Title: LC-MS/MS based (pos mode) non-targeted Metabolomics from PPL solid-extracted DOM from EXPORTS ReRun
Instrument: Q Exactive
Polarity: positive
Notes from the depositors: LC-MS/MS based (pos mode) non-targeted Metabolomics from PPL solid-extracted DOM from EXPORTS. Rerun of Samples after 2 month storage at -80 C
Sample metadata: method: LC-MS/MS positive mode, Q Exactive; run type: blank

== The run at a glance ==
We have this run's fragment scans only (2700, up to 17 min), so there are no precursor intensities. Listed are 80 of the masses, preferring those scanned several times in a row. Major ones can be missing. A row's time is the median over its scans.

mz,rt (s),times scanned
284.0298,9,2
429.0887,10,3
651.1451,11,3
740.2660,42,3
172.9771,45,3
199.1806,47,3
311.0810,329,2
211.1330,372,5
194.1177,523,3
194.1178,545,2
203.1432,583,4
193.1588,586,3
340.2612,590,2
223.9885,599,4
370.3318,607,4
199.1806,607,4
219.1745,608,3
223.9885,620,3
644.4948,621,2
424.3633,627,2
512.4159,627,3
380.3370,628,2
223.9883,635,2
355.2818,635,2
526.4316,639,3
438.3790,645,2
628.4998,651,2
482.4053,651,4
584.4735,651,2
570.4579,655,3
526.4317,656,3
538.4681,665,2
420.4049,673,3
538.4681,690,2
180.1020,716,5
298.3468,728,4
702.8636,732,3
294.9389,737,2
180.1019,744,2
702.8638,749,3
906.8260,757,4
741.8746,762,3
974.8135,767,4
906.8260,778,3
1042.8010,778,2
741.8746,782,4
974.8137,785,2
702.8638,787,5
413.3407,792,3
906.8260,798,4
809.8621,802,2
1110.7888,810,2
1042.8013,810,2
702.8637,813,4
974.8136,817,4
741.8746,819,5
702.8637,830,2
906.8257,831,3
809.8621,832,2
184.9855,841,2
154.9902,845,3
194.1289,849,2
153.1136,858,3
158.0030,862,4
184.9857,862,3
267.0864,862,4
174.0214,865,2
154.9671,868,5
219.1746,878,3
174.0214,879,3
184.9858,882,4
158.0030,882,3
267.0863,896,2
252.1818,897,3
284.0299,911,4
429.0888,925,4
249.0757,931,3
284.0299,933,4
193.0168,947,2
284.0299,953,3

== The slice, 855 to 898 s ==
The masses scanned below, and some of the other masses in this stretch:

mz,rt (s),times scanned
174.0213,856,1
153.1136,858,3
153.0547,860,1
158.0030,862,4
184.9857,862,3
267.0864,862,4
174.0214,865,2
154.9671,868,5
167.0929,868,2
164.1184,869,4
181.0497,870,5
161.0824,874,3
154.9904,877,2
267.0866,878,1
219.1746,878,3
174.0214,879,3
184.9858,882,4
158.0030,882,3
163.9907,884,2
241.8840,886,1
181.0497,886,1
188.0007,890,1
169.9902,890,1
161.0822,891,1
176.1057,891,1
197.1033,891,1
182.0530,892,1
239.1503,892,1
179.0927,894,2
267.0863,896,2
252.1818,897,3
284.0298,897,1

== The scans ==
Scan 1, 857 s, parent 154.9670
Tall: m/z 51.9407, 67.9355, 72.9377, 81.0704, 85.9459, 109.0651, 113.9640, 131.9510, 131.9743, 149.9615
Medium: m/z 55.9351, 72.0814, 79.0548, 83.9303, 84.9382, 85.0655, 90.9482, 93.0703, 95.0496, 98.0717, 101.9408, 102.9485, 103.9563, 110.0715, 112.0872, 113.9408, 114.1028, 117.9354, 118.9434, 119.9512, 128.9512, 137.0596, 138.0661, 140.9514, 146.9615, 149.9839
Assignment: Likely inorganic or metal-containing ion. Confidence 0.80.

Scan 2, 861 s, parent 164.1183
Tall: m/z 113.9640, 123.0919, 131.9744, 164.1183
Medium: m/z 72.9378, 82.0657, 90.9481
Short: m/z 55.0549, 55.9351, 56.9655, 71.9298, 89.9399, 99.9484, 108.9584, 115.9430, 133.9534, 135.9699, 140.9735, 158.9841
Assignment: Tentative composition C9H14N3+. This spectrum alone may not be enough to confirm it.

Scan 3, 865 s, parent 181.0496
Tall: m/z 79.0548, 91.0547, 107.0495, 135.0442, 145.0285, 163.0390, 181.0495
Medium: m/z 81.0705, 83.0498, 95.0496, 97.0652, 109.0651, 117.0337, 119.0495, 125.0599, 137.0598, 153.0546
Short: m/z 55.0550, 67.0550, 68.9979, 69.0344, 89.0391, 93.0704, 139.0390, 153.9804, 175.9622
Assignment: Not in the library, but it fragments like Cantharidin (CC12C(=O)OC(=O)C1(C)C1CCC2O1) offset by -16.0313 = -CH4. Likely C9H8O4, observed as [M+H]+. The scaffold is a hypothesis.
Annotated peaks: 67.0550 C5H7+ | 68.9979 C3HO2+ | 69.0344 C4H5O+ | 79.0548 C6H7+ | 81.0705 C6H9+ (loss of C3O4) | 83.0498 C5H7O+ (loss of C4H2O3) | 89.0391 C7H5+ (loss of C2H4O4) | 91.0547 C7H7+ (loss of C2H2O4) | 93.0704 C7H9+ (loss of C2O4) | 95.0496 C6H7O+ (loss of C3H2O3) | 107.0495 C7H7O+ (loss of C2H2O3) | 109.0651 C7H9O+ (loss of C2O3) | 117.0337 C8H5O+ (loss of CH2O2 + H2O) | 125.0599 C7H9O2+ (loss of C2O2) | 135.0442 C8H7O2+ (loss of CH2O2) | 137.0598 C8H9O2+ (loss of CO2) | 153.0546 C8H9O3+ (loss of CO) | 163.0390 C9H7O3+ (loss of H2O) | 181.0495 precursor

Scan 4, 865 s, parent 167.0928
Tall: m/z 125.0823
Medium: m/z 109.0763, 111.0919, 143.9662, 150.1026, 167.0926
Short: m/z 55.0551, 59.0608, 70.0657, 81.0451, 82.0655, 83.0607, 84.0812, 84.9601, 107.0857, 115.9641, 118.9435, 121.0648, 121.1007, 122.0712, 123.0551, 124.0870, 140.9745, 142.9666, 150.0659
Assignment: C7H11N4O+; most likely C7H10N4O as [M+H]+. No structure assigned. Confidence 0.91.
Annotated peaks: 84.0812 C5H10N+ (loss of C2HN3O) | 109.0763 C6H9N2+ (loss of CH2N2O) | 111.0919 C6H11N2+ (loss of CN2O) | 125.0823 C5H9N4+ (loss of C2H2O) | 167.0926 precursor

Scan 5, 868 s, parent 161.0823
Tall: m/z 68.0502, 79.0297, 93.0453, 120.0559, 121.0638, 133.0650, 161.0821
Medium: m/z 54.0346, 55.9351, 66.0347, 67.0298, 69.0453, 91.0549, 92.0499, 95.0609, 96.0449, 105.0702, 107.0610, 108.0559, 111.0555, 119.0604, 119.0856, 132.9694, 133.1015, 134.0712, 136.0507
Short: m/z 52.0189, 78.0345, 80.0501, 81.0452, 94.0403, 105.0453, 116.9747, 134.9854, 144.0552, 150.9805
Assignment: The ion is C8H9N4+. Confidence 1.00.
Annotated peaks: 54.0346 C3H4N+ | 66.0347 C4H4N+ (loss of C4H5N3) | 67.0298 C3H3N2+ (loss of C5H6N2) | 68.0502 C4H6N+ (loss of C4H3N3) | 69.0453 C3H5N2+ (loss of C5H4N2) | 79.0297 C4H3N2+ (loss of C4H6N2) | 80.0501 C5H6N+ (loss of C3H3N3) | 92.0499 C6H6N+ (loss of C2H3N3) | 93.0453 C5H5N2+ (loss of C3H4N2) | 95.0609 C5H7N2+ (loss of C3H2N2) | 105.0453 C6H5N2+ (loss of C2H4N2) | 107.0610 C6H7N2+ (loss of C2H2N2) | 108.0559 C5H6N3+ (loss of C3H3N) | 119.0604 C7H7N2+ (loss of CH2N2) | 120.0559 C6H6N3+ (loss of C2H3N) | 121.0638 C6H7N3+• | 134.0712 C7H8N3+ (loss of HCN) | 161.0821 precursor

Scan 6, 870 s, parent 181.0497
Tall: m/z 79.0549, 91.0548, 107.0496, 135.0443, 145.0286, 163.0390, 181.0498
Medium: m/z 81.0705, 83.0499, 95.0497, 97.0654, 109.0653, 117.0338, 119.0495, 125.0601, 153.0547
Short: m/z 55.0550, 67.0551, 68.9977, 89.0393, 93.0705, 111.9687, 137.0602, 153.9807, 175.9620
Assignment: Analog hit: Cantharidin | CC12C(=O)OC(=O)C1(C)C1CCC2O1 | [M+H]+ | delta -16.0313 | -CH4. Ion C9H9O4+, neutral C9H8O4. The scaffold is a hypothesis.
Annotated peaks: 67.0551 C5H7+ | 68.9977 C3HO2+ | 79.0549 C6H7+ | 81.0705 C6H9+ (loss of C3O4) | 83.0499 C5H7O+ (loss of C4H2O3) | 89.0393 C7H5+ (loss of C2H4O4) | 91.0548 C7H7+ (loss of C2H2O4) | 93.0705 C7H9+ (loss of C2O4) | 95.0497 C6H7O+ (loss of C3H2O3) | 107.0496 C7H7O+ (loss of C2H2O3) | 109.0653 C7H9O+ (loss of C2O3) | 117.0338 C8H5O+ (loss of CH2O2 + H2O) | 125.0601 C7H9O2+ (loss of C2O2) | 135.0443 C8H7O2+ (loss of CH2O2) | 137.0602 C8H9O2+ (loss of CO2) | 153.0547 C8H9O3+ (loss of CO) | 163.0390 C9H7O3+ (loss of H2O) | 181.0498 precursor

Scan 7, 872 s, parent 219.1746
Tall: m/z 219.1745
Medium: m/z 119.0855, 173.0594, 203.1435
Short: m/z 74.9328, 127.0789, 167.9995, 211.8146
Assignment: The ion is C15H23O+. Confidence 0.98.
Annotated peaks: 119.0855 C9H11+ | 203.1435 C14H19O+ (loss of CH4) | 219.1745 precursor

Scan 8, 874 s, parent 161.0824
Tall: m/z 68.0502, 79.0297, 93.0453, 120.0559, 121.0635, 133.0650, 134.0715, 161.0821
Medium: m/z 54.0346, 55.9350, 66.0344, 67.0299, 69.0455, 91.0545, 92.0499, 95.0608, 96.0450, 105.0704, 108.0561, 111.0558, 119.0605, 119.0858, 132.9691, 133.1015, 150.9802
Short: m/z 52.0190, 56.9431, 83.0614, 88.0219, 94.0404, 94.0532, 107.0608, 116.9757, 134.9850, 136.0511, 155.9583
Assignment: The ion is C8H9N4+. Confidence 1.00.
Annotated peaks: 52.0190 C3H2N+ | 54.0346 C3H4N+ | 66.0344 C4H4N+ (loss of C4H5N3) | 67.0299 C3H3N2+ (loss of C5H6N2) | 68.0502 C4H6N+ (loss of C4H3N3) | 69.0455 C3H5N2+ (loss of C5H4N2) | 79.0297 C4H3N2+ (loss of C4H6N2) | 83.0614 C4H7N2+ (loss of C4H2N2) | 92.0499 C6H6N+ (loss of C2H3N3) | 93.0453 C5H5N2+ (loss of C3H4N2) | 94.0404 C4H4N3+ (loss of C4H5N) | 95.0608 C5H7N2+ (loss of C3H2N2) | 107.0608 C6H7N2+ (loss of C2H2N2) | 108.0561 C5H6N3+ (loss of C3H3N) | 119.0605 C7H7N2+ (loss of CH2N2) | 120.0559 C6H6N3+ (loss of C2H3N) | 121.0635 C6H7N3+• | 134.0715 C7H8N3+ (loss of HCN) | 161.0821 precursor

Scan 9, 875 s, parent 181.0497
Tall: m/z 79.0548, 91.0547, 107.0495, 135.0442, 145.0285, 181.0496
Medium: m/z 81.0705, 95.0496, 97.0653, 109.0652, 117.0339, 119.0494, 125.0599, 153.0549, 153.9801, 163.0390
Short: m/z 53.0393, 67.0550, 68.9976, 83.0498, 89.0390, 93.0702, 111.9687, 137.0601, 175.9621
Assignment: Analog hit: Cantharidin | CC12C(=O)OC(=O)C1(C)C1CCC2O1 | [M+H]+ | delta -16.0313 | -CH4. Likely C9H8O4, observed as [M+H]+. Treat the relationship as a lead only.
Annotated peaks: 67.0550 C5H7+ | 68.9976 C3HO2+ | 79.0548 C6H7+ | 81.0705 C6H9+ (loss of C3O4) | 83.0498 C5H7O+ (loss of C4H2O3) | 89.0390 C7H5+ (loss of C2H4O4) | 91.0547 C7H7+ (loss of C2H2O4) | 93.0702 C7H9+ (loss of C2O4) | 95.0496 C6H7O+ (loss of C3H2O3) | 107.0495 C7H7O+ (loss of C2H2O3) | 109.0652 C7H9O+ (loss of C2O3) | 117.0339 C8H5O+ (loss of CH2O2 + H2O) | 125.0599 C7H9O2+ (loss of C2O2) | 135.0442 C8H7O2+ (loss of CH2O2) | 137.0601 C8H9O2+ (loss of CO2) | 153.0549 C8H9O3+ (loss of CO) | 163.0390 C9H7O3+ (loss of H2O) | 181.0496 precursor

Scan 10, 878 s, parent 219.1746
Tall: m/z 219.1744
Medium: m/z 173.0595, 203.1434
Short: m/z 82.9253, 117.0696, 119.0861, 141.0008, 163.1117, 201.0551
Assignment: The ion is C15H23O+. Confidence 0.98.
Annotated peaks: 117.0696 C9H9+ | 119.0861 C9H11+ | 163.1117 C11H15O+ (loss of C4H8) | 203.1434 C14H19O+ (loss of CH4) | 219.1744 precursor
Chance of each structure for C15H22O [M+H]+: 3,5-Di-tert-butylbenzaldehyde, CC(C)(C)c1cc(C=O)cc(C(C)(C)C)c1 0.14 | dihydro-ar-turmerone, Cc1ccc(C(C)CC(=O)CC(C)C)cc1 0.04 | not listed 0.82

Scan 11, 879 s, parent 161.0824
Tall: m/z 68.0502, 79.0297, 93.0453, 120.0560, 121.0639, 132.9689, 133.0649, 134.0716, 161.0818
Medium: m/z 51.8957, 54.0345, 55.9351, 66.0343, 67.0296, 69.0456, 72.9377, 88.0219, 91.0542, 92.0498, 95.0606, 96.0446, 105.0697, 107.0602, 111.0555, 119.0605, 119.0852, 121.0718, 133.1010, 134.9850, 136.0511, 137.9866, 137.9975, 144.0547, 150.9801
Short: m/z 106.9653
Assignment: The ion is C8H9N4+. Confidence 1.00.
Annotated peaks: 54.0345 C3H4N+ | 66.0343 C4H4N+ (loss of C4H5N3) | 67.0296 C3H3N2+ (loss of C5H6N2) | 68.0502 C4H6N+ (loss of C4H3N3) | 69.0456 C3H5N2+ (loss of C5H4N2) | 79.0297 C4H3N2+ (loss of C4H6N2) | 92.0498 C6H6N+ (loss of C2H3N3) | 93.0453 C5H5N2+ (loss of C3H4N2) | 95.0606 C5H7N2+ (loss of C3H2N2) | 107.0602 C6H7N2+ (loss of C2H2N2) | 119.0605 C7H7N2+ (loss of CH2N2) | 120.0560 C6H6N3+ (loss of C2H3N) | 121.0639 C6H7N3+• | 134.0716 C7H8N3+ (loss of HCN) | 161.0818 precursor

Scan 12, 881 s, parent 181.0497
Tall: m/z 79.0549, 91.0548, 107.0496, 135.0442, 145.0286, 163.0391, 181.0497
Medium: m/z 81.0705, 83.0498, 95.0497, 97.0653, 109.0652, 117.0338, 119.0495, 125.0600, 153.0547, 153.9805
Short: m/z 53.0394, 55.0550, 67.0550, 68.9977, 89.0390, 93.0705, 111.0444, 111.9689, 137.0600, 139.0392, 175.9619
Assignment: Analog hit: Cantharidin | CC12C(=O)OC(=O)C1(C)C1CCC2O1 | [M+H]+ | delta -16.0313 | -CH4. Formula C9H8O4, [M+H]+. The formula is firmer than the structure.
Annotated peaks: 67.0550 C5H7+ | 68.9977 C3HO2+ | 79.0549 C6H7+ | 81.0705 C6H9+ (loss of C3O4) | 83.0498 C5H7O+ (loss of C4H2O3) | 89.0390 C7H5+ (loss of C2H4O4) | 91.0548 C7H7+ (loss of C2H2O4) | 93.0705 C7H9+ (loss of C2O4) | 95.0497 C6H7O+ (loss of C3H2O3) | 107.0496 C7H7O+ (loss of C2H2O3) | 109.0652 C7H9O+ (loss of C2O3) | 117.0338 C8H5O+ (loss of CH2O2 + H2O) | 125.0600 C7H9O2+ (loss of C2O2) | 135.0442 C8H7O2+ (loss of CH2O2) | 137.0600 C8H9O2+ (loss of CO2) | 153.0547 C8H9O3+ (loss of CO) | 163.0391 C9H7O3+ (loss of H2O) | 181.0497 precursor

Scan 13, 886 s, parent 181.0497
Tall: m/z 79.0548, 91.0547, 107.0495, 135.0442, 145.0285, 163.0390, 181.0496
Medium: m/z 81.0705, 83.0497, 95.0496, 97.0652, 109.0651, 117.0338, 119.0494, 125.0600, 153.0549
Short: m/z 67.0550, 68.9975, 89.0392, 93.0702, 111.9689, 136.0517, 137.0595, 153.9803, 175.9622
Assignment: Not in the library, but it fragments like Cantharidin (CC12C(=O)OC(=O)C1(C)C1CCC2O1) offset by -16.0313 = -CH4. That gives C9H8O4 ([M+H]+). Treat the relationship as a lead only.
Annotated peaks: 67.0550 C5H7+ | 68.9975 C3HO2+ | 79.0548 C6H7+ | 81.0705 C6H9+ (loss of C3O4) | 83.0497 C5H7O+ (loss of C4H2O3) | 89.0392 C7H5+ (loss of C2H4O4) | 91.0547 C7H7+ (loss of C2H2O4) | 93.0702 C7H9+ (loss of C2O4) | 95.0496 C6H7O+ (loss of C3H2O3) | 107.0495 C7H7O+ (loss of C2H2O3) | 109.0651 C7H9O+ (loss of C2O3) | 117.0338 C8H5O+ (loss of CH2O2 + H2O) | 125.0600 C7H9O2+ (loss of C2O2) | 135.0442 C8H7O2+ (loss of CH2O2) | 137.0595 C8H9O2+ (loss of CO2) | 153.0549 C8H9O3+ (loss of CO) | 163.0390 C9H7O3+ (loss of H2O) | 181.0496 precursor

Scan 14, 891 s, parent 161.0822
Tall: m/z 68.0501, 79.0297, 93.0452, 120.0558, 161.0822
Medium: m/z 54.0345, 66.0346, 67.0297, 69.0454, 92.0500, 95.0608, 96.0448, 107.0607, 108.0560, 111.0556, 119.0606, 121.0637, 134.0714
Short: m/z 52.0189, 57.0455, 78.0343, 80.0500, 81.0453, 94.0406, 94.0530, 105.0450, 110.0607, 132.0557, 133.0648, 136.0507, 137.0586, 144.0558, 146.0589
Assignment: The ion is C8H9N4+. Confidence 1.00.
Annotated peaks: 54.0345 C3H4N+ | 66.0346 C4H4N+ (loss of C4H5N3) | 67.0297 C3H3N2+ (loss of C5H6N2) | 68.0501 C4H6N+ (loss of C4H3N3) | 69.0454 C3H5N2+ (loss of C5H4N2) | 79.0297 C4H3N2+ (loss of C4H6N2) | 92.0500 C6H6N+ (loss of C2H3N3) | 93.0452 C5H5N2+ (loss of C3H4N2) | 95.0608 C5H7N2+ (loss of C3H2N2) | 107.0607 C6H7N2+ (loss of C2H2N2) | 108.0560 C5H6N3+ (loss of C3H3N) | 119.0606 C7H7N2+ (loss of CH2N2) | 120.0558 C6H6N3+ (loss of C2H3N) | 121.0637 C6H7N3+• | 134.0714 C7H8N3+ (loss of HCN) | 161.0822 precursor

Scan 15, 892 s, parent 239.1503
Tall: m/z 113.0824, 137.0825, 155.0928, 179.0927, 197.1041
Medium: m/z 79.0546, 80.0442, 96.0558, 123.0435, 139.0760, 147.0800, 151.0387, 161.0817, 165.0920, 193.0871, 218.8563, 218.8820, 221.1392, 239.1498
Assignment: The ion is C11H19N4O2+. Confidence 0.94.
Annotated peaks: 79.0546 C6H7+ | 96.0558 C4H6N3+ | 113.0824 C4H9N4+ | 123.0435 C7H7O2+ | 137.0825 C6H9N4+ | 139.0760 C8H11O2+ | 155.0928 C6H11N4O+ (loss of C5H8O) | 161.0817 C8H9N4+ | 179.0927 C8H11N4O+ (loss of C3H8O) | 197.1041 C8H13N4O2+ (loss of C3H6) | 239.1498 precursor

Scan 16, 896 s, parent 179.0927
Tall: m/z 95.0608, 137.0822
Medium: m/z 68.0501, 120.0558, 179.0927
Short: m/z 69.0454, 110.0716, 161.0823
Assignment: The ion is C8H11N4O+. Confidence 1.00.
Annotated peaks: 68.0501 C4H6N+ | 95.0608 C5H7N2+ (loss of C3H4N2O) | 120.0558 C6H6N3+ (loss of C2H5NO) | 137.0822 C6H9N4+ (loss of C2H2O) | 179.0927 precursor

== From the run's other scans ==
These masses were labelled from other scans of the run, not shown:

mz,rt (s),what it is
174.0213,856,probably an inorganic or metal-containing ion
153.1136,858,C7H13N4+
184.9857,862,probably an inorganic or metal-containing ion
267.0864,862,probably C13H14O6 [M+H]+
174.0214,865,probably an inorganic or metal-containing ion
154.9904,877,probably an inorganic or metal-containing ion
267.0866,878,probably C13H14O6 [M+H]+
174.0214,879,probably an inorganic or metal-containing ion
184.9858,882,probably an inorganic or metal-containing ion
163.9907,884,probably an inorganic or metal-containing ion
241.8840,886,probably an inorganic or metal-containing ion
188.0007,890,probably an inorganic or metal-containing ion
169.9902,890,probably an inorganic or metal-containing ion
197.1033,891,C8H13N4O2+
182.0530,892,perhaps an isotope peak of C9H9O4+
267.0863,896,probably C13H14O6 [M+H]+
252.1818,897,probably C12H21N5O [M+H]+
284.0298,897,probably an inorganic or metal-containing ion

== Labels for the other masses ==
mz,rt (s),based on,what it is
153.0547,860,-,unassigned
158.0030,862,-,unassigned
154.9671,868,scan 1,probably an inorganic or metal-containing ion
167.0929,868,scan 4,probably C7H10N4O [M+H]+
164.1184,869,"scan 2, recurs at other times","tentatively C9H14N3+ (perhaps background, or a peak's tail)"
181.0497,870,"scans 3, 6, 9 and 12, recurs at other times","probably C9H8O4 [M+H]+ (perhaps background, or a peak's tail)"
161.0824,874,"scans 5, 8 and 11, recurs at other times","C8H9N4+ (perhaps background, or a peak's tail)"
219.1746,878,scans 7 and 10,C15H23O+
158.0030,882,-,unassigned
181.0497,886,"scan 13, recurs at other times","probably C9H8O4 [M+H]+ (perhaps background, or a peak's tail)"
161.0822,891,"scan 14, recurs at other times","C8H9N4+ (perhaps background, or a peak's tail)"
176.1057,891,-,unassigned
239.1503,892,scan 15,C11H19N4O2+
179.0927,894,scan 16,C8H11N4O+